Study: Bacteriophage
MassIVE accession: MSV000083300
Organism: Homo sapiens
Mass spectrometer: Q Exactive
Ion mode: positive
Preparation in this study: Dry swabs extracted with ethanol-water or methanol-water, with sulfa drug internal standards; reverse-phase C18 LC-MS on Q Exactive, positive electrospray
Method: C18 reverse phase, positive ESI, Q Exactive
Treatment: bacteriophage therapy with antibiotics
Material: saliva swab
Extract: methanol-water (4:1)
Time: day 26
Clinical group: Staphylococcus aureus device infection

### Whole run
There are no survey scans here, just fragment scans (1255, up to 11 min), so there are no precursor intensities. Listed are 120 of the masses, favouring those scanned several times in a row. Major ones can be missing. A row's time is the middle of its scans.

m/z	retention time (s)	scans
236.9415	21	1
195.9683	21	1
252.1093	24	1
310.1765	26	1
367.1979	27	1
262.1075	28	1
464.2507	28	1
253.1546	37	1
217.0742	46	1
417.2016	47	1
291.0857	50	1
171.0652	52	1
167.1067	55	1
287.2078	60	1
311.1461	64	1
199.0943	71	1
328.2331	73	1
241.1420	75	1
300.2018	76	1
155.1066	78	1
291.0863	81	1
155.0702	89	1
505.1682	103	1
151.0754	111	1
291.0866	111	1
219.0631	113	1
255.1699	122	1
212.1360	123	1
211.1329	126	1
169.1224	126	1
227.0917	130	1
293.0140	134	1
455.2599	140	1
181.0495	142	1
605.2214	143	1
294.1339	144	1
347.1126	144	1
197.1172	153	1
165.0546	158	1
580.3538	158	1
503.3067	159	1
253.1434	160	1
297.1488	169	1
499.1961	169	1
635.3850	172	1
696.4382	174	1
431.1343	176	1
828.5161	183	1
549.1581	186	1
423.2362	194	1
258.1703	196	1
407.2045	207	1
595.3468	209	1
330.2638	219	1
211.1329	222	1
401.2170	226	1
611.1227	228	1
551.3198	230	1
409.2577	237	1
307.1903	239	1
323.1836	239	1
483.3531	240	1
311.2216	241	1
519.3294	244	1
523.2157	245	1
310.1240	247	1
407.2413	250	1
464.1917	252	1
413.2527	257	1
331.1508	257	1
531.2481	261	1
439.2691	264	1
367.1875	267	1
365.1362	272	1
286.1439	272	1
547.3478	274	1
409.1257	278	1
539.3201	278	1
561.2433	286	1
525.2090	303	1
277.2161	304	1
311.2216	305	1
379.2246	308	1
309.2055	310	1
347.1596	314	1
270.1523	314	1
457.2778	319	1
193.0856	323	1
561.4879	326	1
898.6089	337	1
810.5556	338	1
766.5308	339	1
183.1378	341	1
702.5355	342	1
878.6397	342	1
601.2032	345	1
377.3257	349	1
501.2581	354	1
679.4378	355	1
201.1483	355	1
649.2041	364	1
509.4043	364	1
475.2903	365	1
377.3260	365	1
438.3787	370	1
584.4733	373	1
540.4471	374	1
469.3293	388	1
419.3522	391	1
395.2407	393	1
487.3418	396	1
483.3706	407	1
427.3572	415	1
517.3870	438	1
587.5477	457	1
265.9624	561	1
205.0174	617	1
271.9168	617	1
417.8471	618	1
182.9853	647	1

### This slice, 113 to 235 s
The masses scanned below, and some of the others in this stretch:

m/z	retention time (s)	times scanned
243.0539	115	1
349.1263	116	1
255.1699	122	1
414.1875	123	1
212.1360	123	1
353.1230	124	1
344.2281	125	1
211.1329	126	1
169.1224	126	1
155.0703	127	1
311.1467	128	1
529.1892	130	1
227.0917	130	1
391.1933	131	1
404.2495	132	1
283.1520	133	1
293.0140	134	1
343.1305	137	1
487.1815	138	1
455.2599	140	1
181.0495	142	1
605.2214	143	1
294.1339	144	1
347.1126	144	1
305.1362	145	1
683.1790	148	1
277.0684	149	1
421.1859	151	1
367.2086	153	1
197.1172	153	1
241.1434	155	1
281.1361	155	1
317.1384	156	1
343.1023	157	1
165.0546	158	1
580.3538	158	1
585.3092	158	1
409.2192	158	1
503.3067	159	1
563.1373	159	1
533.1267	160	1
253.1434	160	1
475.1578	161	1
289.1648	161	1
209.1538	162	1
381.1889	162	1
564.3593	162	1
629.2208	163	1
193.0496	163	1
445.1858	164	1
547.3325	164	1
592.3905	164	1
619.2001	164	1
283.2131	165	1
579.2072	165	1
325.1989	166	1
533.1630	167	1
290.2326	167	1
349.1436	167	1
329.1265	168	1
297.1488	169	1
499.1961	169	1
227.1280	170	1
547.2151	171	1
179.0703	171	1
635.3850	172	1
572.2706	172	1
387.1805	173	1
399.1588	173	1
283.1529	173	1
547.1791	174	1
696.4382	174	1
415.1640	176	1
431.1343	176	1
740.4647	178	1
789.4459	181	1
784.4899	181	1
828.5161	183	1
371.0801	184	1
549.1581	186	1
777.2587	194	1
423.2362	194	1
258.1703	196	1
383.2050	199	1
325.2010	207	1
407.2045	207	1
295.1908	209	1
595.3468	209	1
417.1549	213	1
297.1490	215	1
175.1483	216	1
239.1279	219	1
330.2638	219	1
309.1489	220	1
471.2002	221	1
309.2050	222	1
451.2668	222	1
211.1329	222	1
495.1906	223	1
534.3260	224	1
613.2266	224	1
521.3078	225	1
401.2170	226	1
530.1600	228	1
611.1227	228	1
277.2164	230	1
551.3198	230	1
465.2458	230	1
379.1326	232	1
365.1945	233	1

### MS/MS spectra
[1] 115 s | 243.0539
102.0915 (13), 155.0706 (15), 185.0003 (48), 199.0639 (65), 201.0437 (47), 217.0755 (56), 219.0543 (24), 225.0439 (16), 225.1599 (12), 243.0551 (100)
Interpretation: Losses from the precursor: H2O to 225.0439, C2H2O to 201.0437, CO2 to 199.0639. Low-mass fragments fit 155.0706 C8H11O3+.

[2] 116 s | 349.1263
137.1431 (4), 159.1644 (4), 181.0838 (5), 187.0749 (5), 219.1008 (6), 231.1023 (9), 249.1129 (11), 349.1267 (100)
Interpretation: Tentative composition C16H22NaO7+.
Fragment ions:
- 349.1267: C16H22NaO7+ precursor
- 249.1129: C14H17O4+
- 231.1023: C14H15O3+
- 219.1008: C13H15O3+
- 187.0749: C12H11O2+
- 181.0838: C8H14NaO3+

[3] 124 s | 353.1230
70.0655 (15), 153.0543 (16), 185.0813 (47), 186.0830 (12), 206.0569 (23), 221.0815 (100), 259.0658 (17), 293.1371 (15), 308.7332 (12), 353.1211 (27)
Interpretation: Losses from the precursor: C5H8O4 to 221.0815. Low-mass fragments fit 70.0655 C4H8N+. Often a marker: 70.0655 (proline immonium); isomers are possible.

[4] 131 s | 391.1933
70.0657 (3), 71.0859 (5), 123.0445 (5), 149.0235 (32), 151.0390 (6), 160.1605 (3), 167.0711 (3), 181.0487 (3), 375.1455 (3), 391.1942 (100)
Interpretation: Low-mass fragments fit 123.0445 C7H7O2+, 71.0859 C5H11+, 70.0657 C4H8N+.

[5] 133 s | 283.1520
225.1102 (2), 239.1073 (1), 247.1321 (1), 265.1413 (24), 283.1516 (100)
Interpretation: Tentative composition C13H24NaO5+.
Fragment ions:
- 283.1516: C13H24NaO5+ precursor
- 265.1413: C13H22NaO4+ loss of H2O
- 225.1102: C10H18NaO4+ loss of C3H6O

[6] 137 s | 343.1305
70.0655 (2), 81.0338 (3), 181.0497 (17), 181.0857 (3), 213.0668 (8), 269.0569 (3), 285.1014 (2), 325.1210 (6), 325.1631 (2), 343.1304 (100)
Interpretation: Losses from the precursor: H2O to 325.1210. Low-mass fragments fit 81.0338 C5H5O+, 70.0655 C4H8N+.

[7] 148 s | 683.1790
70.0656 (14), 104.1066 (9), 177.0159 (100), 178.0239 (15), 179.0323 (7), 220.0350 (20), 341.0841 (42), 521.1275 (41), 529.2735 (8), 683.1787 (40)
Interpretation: Losses from the precursor: C6H10O5 to 521.1275. Low-mass fragments fit 104.1066 C5H14NO+, 70.0656 C4H8N+.

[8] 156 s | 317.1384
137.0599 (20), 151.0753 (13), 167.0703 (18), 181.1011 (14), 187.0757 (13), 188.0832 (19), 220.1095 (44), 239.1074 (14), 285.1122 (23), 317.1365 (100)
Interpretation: Ranked ion formulas (unconfirmed): C18H21O5+ 0.96. If C18H21O5+: assigned ions: 285.1122 C17H17O4+, 239.1074 C16H15O2+, 187.0757 C12H11O2+, 181.1011 C14H13+, 167.0703 C9H11O3+, 151.0753 C9H11O2+, 137.0599 C8H9O2+. Losses from the precursor: CH4O to 285.1122.

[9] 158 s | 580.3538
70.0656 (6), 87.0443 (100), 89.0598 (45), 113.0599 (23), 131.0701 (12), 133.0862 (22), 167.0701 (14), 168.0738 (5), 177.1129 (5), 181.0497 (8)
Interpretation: Tentative composition C24H54NO14+. Class: Organooxygen compounds.
Fragment ions:
- 181.0497: C9H9O4+
- 177.1129: C8H17O4+
- 167.0701: C9H11O3+
- 133.0862: C6H13O3+
- 131.0701: C6H11O3+
- 113.0599: C6H9O2+
- 89.0598: C4H9O2+
- 87.0443: C4H7O2+
Ranked candidates for C24H50O14 [M+NH4]+:
- OCCOCCOCCOCCOCCOCCOCCOCCOCCOCCOCCOCCOO: 0.20
- OCCOCCOCCOCCOCCOCCOOCCOCCOCCOCCOCCOCCO: 0.04
- none of these: 0.76

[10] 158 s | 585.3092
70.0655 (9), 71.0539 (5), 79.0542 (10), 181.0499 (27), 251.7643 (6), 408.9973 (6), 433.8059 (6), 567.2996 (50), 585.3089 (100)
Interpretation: Ranked ion formulas (unconfirmed): C33H46ClN2O5+ 0.15. Losses from the precursor: H2O to 567.2996. Low-mass fragments fit 79.0542 C6H7+, 70.0655 C4H8N+. Often a marker: 70.0655 (proline immonium); isomers are possible.

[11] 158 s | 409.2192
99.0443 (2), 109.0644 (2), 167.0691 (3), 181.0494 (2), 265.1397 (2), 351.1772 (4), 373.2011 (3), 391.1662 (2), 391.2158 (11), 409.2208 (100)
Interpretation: Low-mass fragments fit 99.0443 C5H7O2+.

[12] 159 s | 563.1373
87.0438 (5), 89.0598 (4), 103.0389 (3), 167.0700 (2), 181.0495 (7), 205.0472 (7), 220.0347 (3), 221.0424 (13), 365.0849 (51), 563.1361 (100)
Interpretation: [M+Na]+ of C24H28O14; a weak lead is COc1cc(C(=O)OCC2OC(Oc3c(OC)cc(C(=O)O)cc3OC)C(O)C(O)C2O)cc(OC)c1O or something close to it.
Fragment ions:
- 563.1361: C24H28NaO14+ precursor
- 365.0849: C15H18NaO9+
- 221.0424: C9H10NaO5+
- 205.0472: C9H10NaO4+
- 181.0495: C9H9O4+
- 167.0700: C9H11O3+
- 103.0389: C4H7O3+
- 89.0598: C4H9O2+
- 87.0438: C4H7O2+

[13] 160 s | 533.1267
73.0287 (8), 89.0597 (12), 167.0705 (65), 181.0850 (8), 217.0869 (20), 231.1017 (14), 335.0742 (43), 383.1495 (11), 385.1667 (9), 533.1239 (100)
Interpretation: Low-mass fragments fit 167.0705 C9H11O3+, 89.0597 C4H9O2+, 73.0287 C3H5O2+. Often a marker: 89.0597 (polyethylene glycol unit); isomers are possible.

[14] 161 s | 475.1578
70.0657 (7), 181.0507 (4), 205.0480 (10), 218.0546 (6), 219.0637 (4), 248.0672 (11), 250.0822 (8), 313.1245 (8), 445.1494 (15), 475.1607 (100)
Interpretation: Low-mass fragments fit 70.0657 C4H8N+. Often a marker: 70.0657 (proline immonium); isomers are possible.

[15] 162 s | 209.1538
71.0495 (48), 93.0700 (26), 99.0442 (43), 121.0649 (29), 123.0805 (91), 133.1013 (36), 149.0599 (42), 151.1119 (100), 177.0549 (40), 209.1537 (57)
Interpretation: The ion is C13H21O2+. This scan alone may not settle the call.
Fragment ions:
- 209.1537: C13H21O2+ precursor
- 151.1119: C10H15O+ loss of C3H6O
- 133.1013: C10H13+ loss of C3H8O2
- 123.0805: C8H11O+ loss of C5H10O
- 121.0649: C8H9O+ loss of C5H12O
- 99.0442: C5H7O2+
- 93.0700: C7H9+
- 71.0495: C4H7O+

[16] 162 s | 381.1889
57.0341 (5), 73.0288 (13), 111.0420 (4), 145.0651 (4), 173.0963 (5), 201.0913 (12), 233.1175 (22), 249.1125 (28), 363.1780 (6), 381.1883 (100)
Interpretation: Ion C18H30NaO7+, likely [M+Na]+ of C18H30O7; structure open.
Fragment ions:
- 381.1883: C18H30NaO7+ precursor
- 363.1780: C18H28NaO6+ loss of H2O
- 201.0913: C13H13O2+
- 173.0963: C12H13O+
- 145.0651: C10H9O+
- 111.0420: C4H8NaO2+
- 73.0288: C3H5O2+
- 57.0341: C3H5O+

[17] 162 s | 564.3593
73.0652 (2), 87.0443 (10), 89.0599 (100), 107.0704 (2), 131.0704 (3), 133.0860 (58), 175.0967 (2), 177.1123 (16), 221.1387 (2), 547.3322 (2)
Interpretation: C24H50O13, seen as [M+NH4]+. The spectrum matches dodecaethylene glycol, OCCOCCOCCOCCOCCOCCOCCOCCOCCOCCOCCOCCO (MSI level 2). Class: Organic oxygen compounds > Organooxygen compounds.
Fragment ions:
- 547.3322: C24H51O13+ loss of NH3
- 221.1387: C10H21O5+ from *CCOCCOCCOCCOCCO
- 177.1123: C8H17O4+ from *CCOCCOCCOCCO
- 175.0967: C8H15O4+
- 133.0860: C6H13O3+ from *CCOCCOCCO
- 131.0704: C6H11O3+
- 89.0599: C4H9O2+ from *CCOCCO
- 87.0443: C4H7O2+
- 73.0652: C4H9O+

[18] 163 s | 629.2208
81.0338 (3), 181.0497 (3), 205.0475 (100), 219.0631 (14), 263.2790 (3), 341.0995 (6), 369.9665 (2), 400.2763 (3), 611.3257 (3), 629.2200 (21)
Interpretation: Ion C30H38NaO13+, likely [M+Na]+ of C30H38O13; structure open.
Fragment ions:
- 629.2200: C30H38NaO13+ precursor
- 341.0995: C17H18NaO6+
- 219.0631: C10H12NaO4+
- 205.0475: C9H10NaO4+

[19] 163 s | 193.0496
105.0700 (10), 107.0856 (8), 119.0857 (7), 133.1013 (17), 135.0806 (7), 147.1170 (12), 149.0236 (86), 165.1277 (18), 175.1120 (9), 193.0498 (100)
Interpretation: Tentative composition C10H9O4+. This spectrum alone may not be enough to confirm it.
Fragment ions:
- 193.0498: C10H9O4+ precursor
- 149.0236: C8H5O3+ loss of C2H4O
- 105.0700: C8H9+ loss of C2O4
Ranked candidates:
- 4-[(2-hydroxyethoxy)carbonyl]benzoic acid, O=C(O)c1ccc(C(=O)OCCO)cc1 as [M+H-H2O]+: 0.10
- 3,6-dioxabicyclo[6.2.2]dodeca-1(10),8,11-triene-2,7-dione, O=C1OCCOC(=O)c2ccc1cc2 as [M+H]+: 0.05
- none of these: 0.85

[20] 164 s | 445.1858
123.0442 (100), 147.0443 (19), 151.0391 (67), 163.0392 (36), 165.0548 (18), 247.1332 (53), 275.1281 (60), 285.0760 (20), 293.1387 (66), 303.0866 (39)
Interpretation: Ion C24H29O8+, likely [M+H]+ of C24H28O8; structure open. Class: Flavonoids.
Fragment ions:
- 303.0866: C16H15O6+
- 293.1387: C16H21O5+
- 285.0760: C16H13O5+
- 275.1281: C16H19O4+
- 247.1332: C15H19O3+
- 165.0548: C9H9O3+
- 163.0392: C9H7O3+
- 151.0391: C8H7O3+
- 147.0443: C9H7O2+
- 123.0442: C7H7O2+

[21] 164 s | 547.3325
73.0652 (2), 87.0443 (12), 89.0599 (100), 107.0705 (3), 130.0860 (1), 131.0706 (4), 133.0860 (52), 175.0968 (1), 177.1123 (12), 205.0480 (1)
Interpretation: Appears at about the same time as scan 17, and together they fit one molecule, C24H50O13, as [M+NH4]+ there and [M+H]+ here. [M+H]+ of C24H50O13; best candidate, uncertain: dodecaethylene glycol, OCCOCCOCCOCCOCCOCCOCCOCCOCCOCCOCCOCCO. Class: Organooxygen compounds.
Fragment ions:
- 177.1123: C8H17O4+
- 133.0860: C6H13O3+
- 89.0599: C4H9O2+
- 87.0443: C4H7O2+
Ranked candidates for C24H50O13 [M+H]+:
- dodecaethylene glycol, OCCOCCOCCOCCOCCOCCOCCOCCOCCOCCOCCOCCO: 0.61
- none of these: 0.39

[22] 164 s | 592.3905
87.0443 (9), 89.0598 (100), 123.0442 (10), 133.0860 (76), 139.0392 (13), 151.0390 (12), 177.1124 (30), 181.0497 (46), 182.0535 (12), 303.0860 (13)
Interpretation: Ion C26H58NO13+, likely [M+NH4]+ of C26H54O13; structure open. Class: Organooxygen compounds.
Fragment ions:
- 181.0497: C9H9O4+
- 177.1124: C8H17O4+
- 151.0390: C8H7O3+
- 139.0392: C7H7O3+
- 133.0860: C6H13O3+
- 123.0442: C7H7O2+
- 89.0598: C4H9O2+
- 87.0443: C4H7O2+

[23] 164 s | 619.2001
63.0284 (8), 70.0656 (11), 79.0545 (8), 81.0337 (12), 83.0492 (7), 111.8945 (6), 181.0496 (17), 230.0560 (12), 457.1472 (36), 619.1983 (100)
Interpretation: Losses from the precursor: C6H10O5 to 457.1472. Low-mass fragments fit 83.0492 C5H7O+, 81.0337 C5H5O+, 79.0545 C6H7+, 70.0656 C4H8N+. Often a marker: 70.0656 (proline immonium); isomers are possible.

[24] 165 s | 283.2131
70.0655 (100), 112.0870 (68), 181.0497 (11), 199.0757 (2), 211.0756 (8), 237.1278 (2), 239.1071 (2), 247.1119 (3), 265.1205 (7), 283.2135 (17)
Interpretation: Ranked ion formulas (unconfirmed): C14H27N4O2+ 0.22. Low-mass fragments fit 112.0870 C5H10N3+, 70.0655 C4H8N+. Often a marker: 70.0655 (proline immonium); isomers are possible.

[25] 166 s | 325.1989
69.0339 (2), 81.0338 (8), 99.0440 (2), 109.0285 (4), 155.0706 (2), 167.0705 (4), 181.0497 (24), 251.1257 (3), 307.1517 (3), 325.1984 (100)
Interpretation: Tentative composition C16H30NaO5+. This scan alone may not settle the call.

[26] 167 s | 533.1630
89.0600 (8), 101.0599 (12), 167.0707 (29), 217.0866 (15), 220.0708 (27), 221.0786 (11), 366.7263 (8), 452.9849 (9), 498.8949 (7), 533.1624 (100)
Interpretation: Tentative composition C24H30NaO12+.
Fragment ions:
- 533.1624: C24H30NaO12+ precursor
- 221.0786: C10H14NaO4+
- 220.0708: C10H13NaO4+•
- 217.0866: C13H13O3+
- 167.0707: C9H11O3+
- 101.0599: C5H9O2+
- 89.0600: C4H9O2+

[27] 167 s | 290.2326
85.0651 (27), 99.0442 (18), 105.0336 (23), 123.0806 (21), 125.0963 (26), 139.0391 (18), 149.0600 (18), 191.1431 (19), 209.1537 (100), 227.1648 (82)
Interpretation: Ion C15H32NO4+, likely [M+NH4]+ of C15H28O4; structure open.
Fragment ions:
- 227.1648: C13H23O3+
- 209.1537: C13H21O2+
- 191.1431: C13H19O+
- 125.0963: C8H13O+
- 123.0806: C8H11O+
- 105.0336: C7H5O+
- 99.0442: C5H7O2+
- 85.0651: C5H9O+

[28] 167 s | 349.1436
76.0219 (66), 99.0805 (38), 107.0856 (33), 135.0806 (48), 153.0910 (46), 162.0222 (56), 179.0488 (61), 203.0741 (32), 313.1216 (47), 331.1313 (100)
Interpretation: Ion C14H25N2O6S+, likely [M+H]+ of C14H24N2O6S; structure open. Class: Carboxylic acids and derivatives.
Fragment ions:
- 331.1313: C14H23N2O5S+ loss of H2O
- 313.1216: C14H21N2O4S+ loss of 2 H2O
- 203.0741: C9H15O3S+
- 162.0222: C5H8NO3S+
- 153.0910: C9H13O2+
- 135.0806: C9H11O+
- 107.0856: C8H11+
- 99.0805: C6H11O+
- 76.0219: C2H6NS+
Ranked candidates for C14H24N2O6S [M+H]+:
- CCCCCC(=O)C(CC(=O)O)SCC(N)C(=O)NCC(=O)O (in silico): 0.10
- none of these: 0.90

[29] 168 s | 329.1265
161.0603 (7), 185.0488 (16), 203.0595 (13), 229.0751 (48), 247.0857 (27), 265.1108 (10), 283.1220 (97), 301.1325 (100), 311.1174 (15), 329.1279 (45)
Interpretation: Likely metal adduct ion.

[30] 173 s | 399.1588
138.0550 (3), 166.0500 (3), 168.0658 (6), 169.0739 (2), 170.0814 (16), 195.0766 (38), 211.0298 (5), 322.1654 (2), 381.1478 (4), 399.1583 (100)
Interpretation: Ranked ion formulas (unconfirmed): C18H27N2O6S+ 0.80. The first would be C18H26N2O6S as [M+H]+. If C18H27N2O6S+: assigned product ions: 381.1478 C18H25N2O5S+, 322.1654 C17H24NO5+, 195.0766 C9H11N2O3+, 170.0814 C8H12NO3+, 168.0658 C8H10NO3+, 166.0500 C8H8NO3+, 138.0550 C7H8NO2+. Losses from the precursor: H2O to 381.1478.

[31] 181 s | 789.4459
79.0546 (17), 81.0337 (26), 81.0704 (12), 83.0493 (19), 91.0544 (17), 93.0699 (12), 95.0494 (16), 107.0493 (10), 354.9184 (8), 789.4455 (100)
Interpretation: Low-mass fragments fit 107.0493 C7H7O+, 95.0494 C6H7O+, 93.0699 C7H9+, 91.0544 C7H7+, 83.0493 C5H7O+, 81.0704 C6H9+, 81.0337 C5H5O+, 79.0546 C6H7+. Often a marker: 91.0544 (benzyl or tropylium); isomers are possible.

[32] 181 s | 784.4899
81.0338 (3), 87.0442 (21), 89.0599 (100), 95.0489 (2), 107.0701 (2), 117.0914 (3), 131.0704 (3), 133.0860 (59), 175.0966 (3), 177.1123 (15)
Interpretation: [M+NH4]+ of C34H70O18, probably HO-PEG17-OH, OCCOCCOCCOCCOCCOCCOCCOCCOCCOCCOCCOCCOCCOCCOCCOCCOCCO. Class: Organooxygen compounds.
Fragment ions:
- 177.1123: C8H17O4+ from *CCOCCOCCOCCO
- 133.0860: C6H13O3+ from *CCOCCOCCO
- 89.0599: C4H9O2+ from *CCOCCO
- 87.0442: C4H7O2+
Ranked candidates for C34H70O18 [M+NH4]+:
- HO-PEG17-OH, OCCOCCOCCOCCOCCOCCOCCOCCOCCOCCOCCOCCOCCOCCOCCOCCOCCO: 0.87
- none of these: 0.13

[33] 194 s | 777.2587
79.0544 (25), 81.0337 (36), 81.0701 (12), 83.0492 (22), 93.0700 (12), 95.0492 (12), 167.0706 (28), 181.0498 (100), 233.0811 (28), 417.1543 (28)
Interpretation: Ion C37H45O18+, likely [M+H]+ of C37H44O18; structure open. This scan alone may not settle the call.
Fragment ions:
- 417.1543: C22H25O8+
- 233.0811: C13H13O4+
- 181.0498: C9H9O4+
- 167.0706: C9H11O3+
- 95.0492: C6H7O+
- 93.0700: C7H9+
- 83.0492: C5H7O+
- 81.0701: C6H9+
- 81.0337: C5H5O+
- 79.0544: C6H7+

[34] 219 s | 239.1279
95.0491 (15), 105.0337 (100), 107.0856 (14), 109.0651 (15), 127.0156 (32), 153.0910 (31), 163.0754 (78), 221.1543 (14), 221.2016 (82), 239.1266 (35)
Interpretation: Ion C13H19O4+, likely [M+H]+ of C13H18O4; structure open.
Fragment ions:
- 239.1266: C13H19O4+ precursor
- 163.0754: C10H11O2+ loss of C3H8O2
- 153.0910: C9H13O2+ loss of C4H6O2
- 109.0651: C7H9O+
- 107.0856: C8H11+
- 105.0337: C7H5O+
- 95.0491: C6H7O+

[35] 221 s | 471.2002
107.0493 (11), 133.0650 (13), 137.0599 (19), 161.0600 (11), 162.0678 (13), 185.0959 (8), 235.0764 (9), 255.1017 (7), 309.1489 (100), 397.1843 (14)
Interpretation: Tentative composition C26H31O8+.
Fragment ions:
- 309.1489: C20H21O3+
- 255.1017: C16H15O3+
- 235.0764: C16H11O2+
- 185.0959: C13H13O+
- 162.0678: C10H10O2+•
- 161.0600: C10H9O2+
- 137.0599: C8H9O2+
- 133.0650: C9H9O+
- 107.0493: C7H7O+

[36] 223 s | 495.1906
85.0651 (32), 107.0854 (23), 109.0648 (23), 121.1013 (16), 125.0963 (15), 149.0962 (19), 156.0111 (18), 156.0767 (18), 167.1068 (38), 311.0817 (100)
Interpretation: Ranked ion formulas (unconfirmed): C30H27N2O5+ 0.56; C22H31N4O7S+ 0.35. The first would be C30H26N2O5 as [M+H]+. If C30H27N2O5+: fragments: 311.0817 C20H11N2O2+, 167.1068 C10H15O2+, 149.0962 C10H13O+, 125.0963 C8H13O+, 121.1013 C9H13+, 109.0648 C7H9O+, 107.0854 C8H11+, 85.0651 C5H9O+.

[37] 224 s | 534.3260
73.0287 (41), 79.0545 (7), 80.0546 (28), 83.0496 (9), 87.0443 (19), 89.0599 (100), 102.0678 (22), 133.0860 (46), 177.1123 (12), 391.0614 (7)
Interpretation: Ranked ion formulas (unconfirmed): C26H48NO10+ 0.13. Low-mass fragments fit 133.0860 C6H13O3+, 89.0599 C4H9O2+, 87.0443 C4H7O2+, 83.0496 C5H7O+, 79.0545 C6H7+, 73.0287 C3H5O2+. Often a marker: 133.0860 (polyethylene glycol unit), 89.0599 (polyethylene glycol unit); isomers are possible.

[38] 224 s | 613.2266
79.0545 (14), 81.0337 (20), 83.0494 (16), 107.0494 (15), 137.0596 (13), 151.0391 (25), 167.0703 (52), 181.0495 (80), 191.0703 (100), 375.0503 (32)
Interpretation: Tentative composition C32H37O12+.
Fragment ions:
- 191.0703: C11H11O3+
- 181.0495: C9H9O4+
- 167.0703: C9H11O3+
- 151.0391: C8H7O3+
- 137.0596: C8H9O2+
- 107.0494: C7H7O+
- 83.0494: C5H7O+
- 81.0337: C5H5O+
- 79.0545: C6H7+

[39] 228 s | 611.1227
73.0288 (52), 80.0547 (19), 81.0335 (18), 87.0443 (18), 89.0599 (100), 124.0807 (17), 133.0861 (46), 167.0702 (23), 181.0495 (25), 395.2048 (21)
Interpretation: Ranked ion formulas (unconfirmed): C19H32O20P+ 0.59; C26H27O17+ 0.41. If C19H32O20P+: fragment formulas: 181.0495 C9H9O4+, 167.0702 C9H11O3+, 133.0861 C6H13O3+, 89.0599 C4H9O2+, 87.0443 C4H7O2+, 81.0335 C5H5O+, 73.0288 C3H5O2+.

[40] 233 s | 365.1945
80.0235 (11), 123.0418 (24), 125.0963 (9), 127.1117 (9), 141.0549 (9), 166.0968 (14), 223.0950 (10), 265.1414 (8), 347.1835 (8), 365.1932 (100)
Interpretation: Tentative composition C18H30NaO6+. This scan alone may not settle the call.
Fragment ions:
- 365.1932: C18H30NaO6+ precursor
- 347.1835: C18H28NaO5+ loss of H2O
- 265.1414: C13H22NaO4+
- 223.0950: C10H16NaO4+
- 141.0549: C7H9O3+
- 127.1117: C8H15O+
- 125.0963: C8H13O+
- 123.0418: C5H8NaO2+

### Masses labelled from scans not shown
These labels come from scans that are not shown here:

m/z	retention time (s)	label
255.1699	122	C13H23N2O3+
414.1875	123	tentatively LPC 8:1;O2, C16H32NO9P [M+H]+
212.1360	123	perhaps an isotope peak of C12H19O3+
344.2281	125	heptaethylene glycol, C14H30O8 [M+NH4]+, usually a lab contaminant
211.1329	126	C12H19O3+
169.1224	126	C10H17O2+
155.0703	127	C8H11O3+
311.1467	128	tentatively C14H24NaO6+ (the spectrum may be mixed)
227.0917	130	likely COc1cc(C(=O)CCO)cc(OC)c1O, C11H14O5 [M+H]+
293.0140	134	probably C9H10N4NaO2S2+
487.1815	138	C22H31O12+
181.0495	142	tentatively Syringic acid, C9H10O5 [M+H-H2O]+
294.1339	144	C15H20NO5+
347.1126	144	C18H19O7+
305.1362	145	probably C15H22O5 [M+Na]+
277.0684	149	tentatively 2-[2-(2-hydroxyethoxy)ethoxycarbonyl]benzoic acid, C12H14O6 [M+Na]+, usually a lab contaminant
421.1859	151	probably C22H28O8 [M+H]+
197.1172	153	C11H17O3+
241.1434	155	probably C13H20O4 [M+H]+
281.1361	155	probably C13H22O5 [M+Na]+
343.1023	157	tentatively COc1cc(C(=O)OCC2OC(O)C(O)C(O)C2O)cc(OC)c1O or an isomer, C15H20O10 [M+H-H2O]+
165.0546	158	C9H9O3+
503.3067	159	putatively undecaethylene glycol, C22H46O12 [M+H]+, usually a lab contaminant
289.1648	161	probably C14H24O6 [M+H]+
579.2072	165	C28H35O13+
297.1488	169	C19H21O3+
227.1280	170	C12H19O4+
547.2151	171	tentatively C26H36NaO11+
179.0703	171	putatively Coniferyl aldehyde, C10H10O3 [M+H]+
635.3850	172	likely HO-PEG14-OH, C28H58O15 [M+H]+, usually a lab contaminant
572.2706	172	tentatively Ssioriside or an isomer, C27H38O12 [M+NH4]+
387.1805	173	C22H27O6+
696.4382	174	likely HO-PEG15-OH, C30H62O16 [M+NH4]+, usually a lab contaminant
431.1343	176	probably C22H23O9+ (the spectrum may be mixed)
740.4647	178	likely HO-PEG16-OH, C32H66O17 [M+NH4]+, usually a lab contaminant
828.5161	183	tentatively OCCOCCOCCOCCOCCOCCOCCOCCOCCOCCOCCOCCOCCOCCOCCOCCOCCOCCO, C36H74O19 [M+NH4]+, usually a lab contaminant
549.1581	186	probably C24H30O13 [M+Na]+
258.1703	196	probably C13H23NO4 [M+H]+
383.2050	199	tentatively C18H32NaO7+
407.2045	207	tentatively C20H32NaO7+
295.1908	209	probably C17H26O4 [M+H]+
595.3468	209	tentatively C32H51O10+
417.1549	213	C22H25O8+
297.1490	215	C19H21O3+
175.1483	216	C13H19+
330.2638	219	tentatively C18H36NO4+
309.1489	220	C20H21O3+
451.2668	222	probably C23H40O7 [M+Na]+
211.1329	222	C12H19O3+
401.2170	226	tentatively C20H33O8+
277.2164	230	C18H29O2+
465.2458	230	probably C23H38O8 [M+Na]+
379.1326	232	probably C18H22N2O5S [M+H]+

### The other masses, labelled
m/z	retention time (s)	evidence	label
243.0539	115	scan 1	unlabelled
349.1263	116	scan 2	tentatively C16H22NaO7+
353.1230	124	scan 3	unlabelled
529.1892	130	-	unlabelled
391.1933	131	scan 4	unlabelled
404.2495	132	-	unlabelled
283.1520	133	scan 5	tentatively C13H24NaO5+
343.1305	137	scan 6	unlabelled
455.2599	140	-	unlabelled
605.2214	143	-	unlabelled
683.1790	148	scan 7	unlabelled
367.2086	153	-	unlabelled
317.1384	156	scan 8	unlabelled
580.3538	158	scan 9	tentatively C24H54NO14+
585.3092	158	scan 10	unlabelled
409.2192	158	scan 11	unlabelled
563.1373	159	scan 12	tentatively COc1cc(C(=O)OCC2OC(Oc3c(OC)cc(C(=O)O)cc3OC)C(O)C(O)C2O)cc(OC)c1O or an isomer, C24H28O14 [M+Na]+
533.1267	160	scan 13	unlabelled
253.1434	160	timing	probably [M+H-2H2O]+ of the molecule that gives 289.1648 (C14H24O6)
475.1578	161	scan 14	unlabelled
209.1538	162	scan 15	probably C13H21O2+
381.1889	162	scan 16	probably C18H30O7 [M+Na]+
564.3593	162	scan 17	putatively dodecaethylene glycol, C24H50O13 [M+NH4]+, usually a lab contaminant
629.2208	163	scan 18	probably C30H38O13 [M+Na]+
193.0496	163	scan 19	tentatively C10H9O4+
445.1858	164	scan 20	probably C24H28O8 [M+H]+
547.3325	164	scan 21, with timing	probably [M+H]+ of the molecule that gives 564.3593 (putatively dodecaethylene glycol), usually a lab contaminant
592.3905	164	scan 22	probably C26H54O13 [M+NH4]+, in a PEG-type series, so probably a contaminant
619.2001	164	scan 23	unlabelled
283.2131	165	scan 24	unlabelled
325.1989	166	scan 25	tentatively C16H30NaO5+
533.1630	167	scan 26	tentatively C24H30NaO12+
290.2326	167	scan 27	probably C15H28O4 [M+NH4]+
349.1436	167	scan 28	probably C14H24N2O6S [M+H]+
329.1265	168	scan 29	probably a metal adduct ion
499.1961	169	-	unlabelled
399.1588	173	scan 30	unlabelled
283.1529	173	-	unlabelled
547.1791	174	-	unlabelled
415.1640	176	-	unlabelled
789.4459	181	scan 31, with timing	probably [M+Na]+ of the molecule that gives 784.4899 (likely HO-PEG17-OH), usually a lab contaminant
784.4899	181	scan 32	likely HO-PEG17-OH, C34H70O18 [M+NH4]+, usually a lab contaminant
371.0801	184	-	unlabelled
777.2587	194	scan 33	probably C37H44O18 [M+H]+
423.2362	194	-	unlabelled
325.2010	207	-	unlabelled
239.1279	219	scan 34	probably C13H18O4 [M+H]+
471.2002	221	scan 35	tentatively C26H31O8+
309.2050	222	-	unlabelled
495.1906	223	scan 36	unlabelled
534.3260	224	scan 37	unlabelled
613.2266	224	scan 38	tentatively C32H37O12+
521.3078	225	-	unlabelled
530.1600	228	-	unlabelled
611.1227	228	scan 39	unlabelled
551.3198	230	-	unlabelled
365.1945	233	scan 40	tentatively C18H30NaO6+

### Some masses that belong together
- At 161 s, 2 masses probably come from one molecule, C14H24O6: 289.1648 [M+H]+ and 253.1434 [M+H-2H2O]+.
- At 162 s, 2 masses probably come from one molecule, putatively dodecaethylene glycol (C24H50O13), usually a lab contaminant: 564.3593 [M+NH4]+ and 547.3325 [M+H]+.
- At 181 s, 2 masses probably come from one molecule, likely HO-PEG17-OH (C34H70O18), usually a lab contaminant: 784.4899 [M+NH4]+ and 789.4459 [M+Na]+.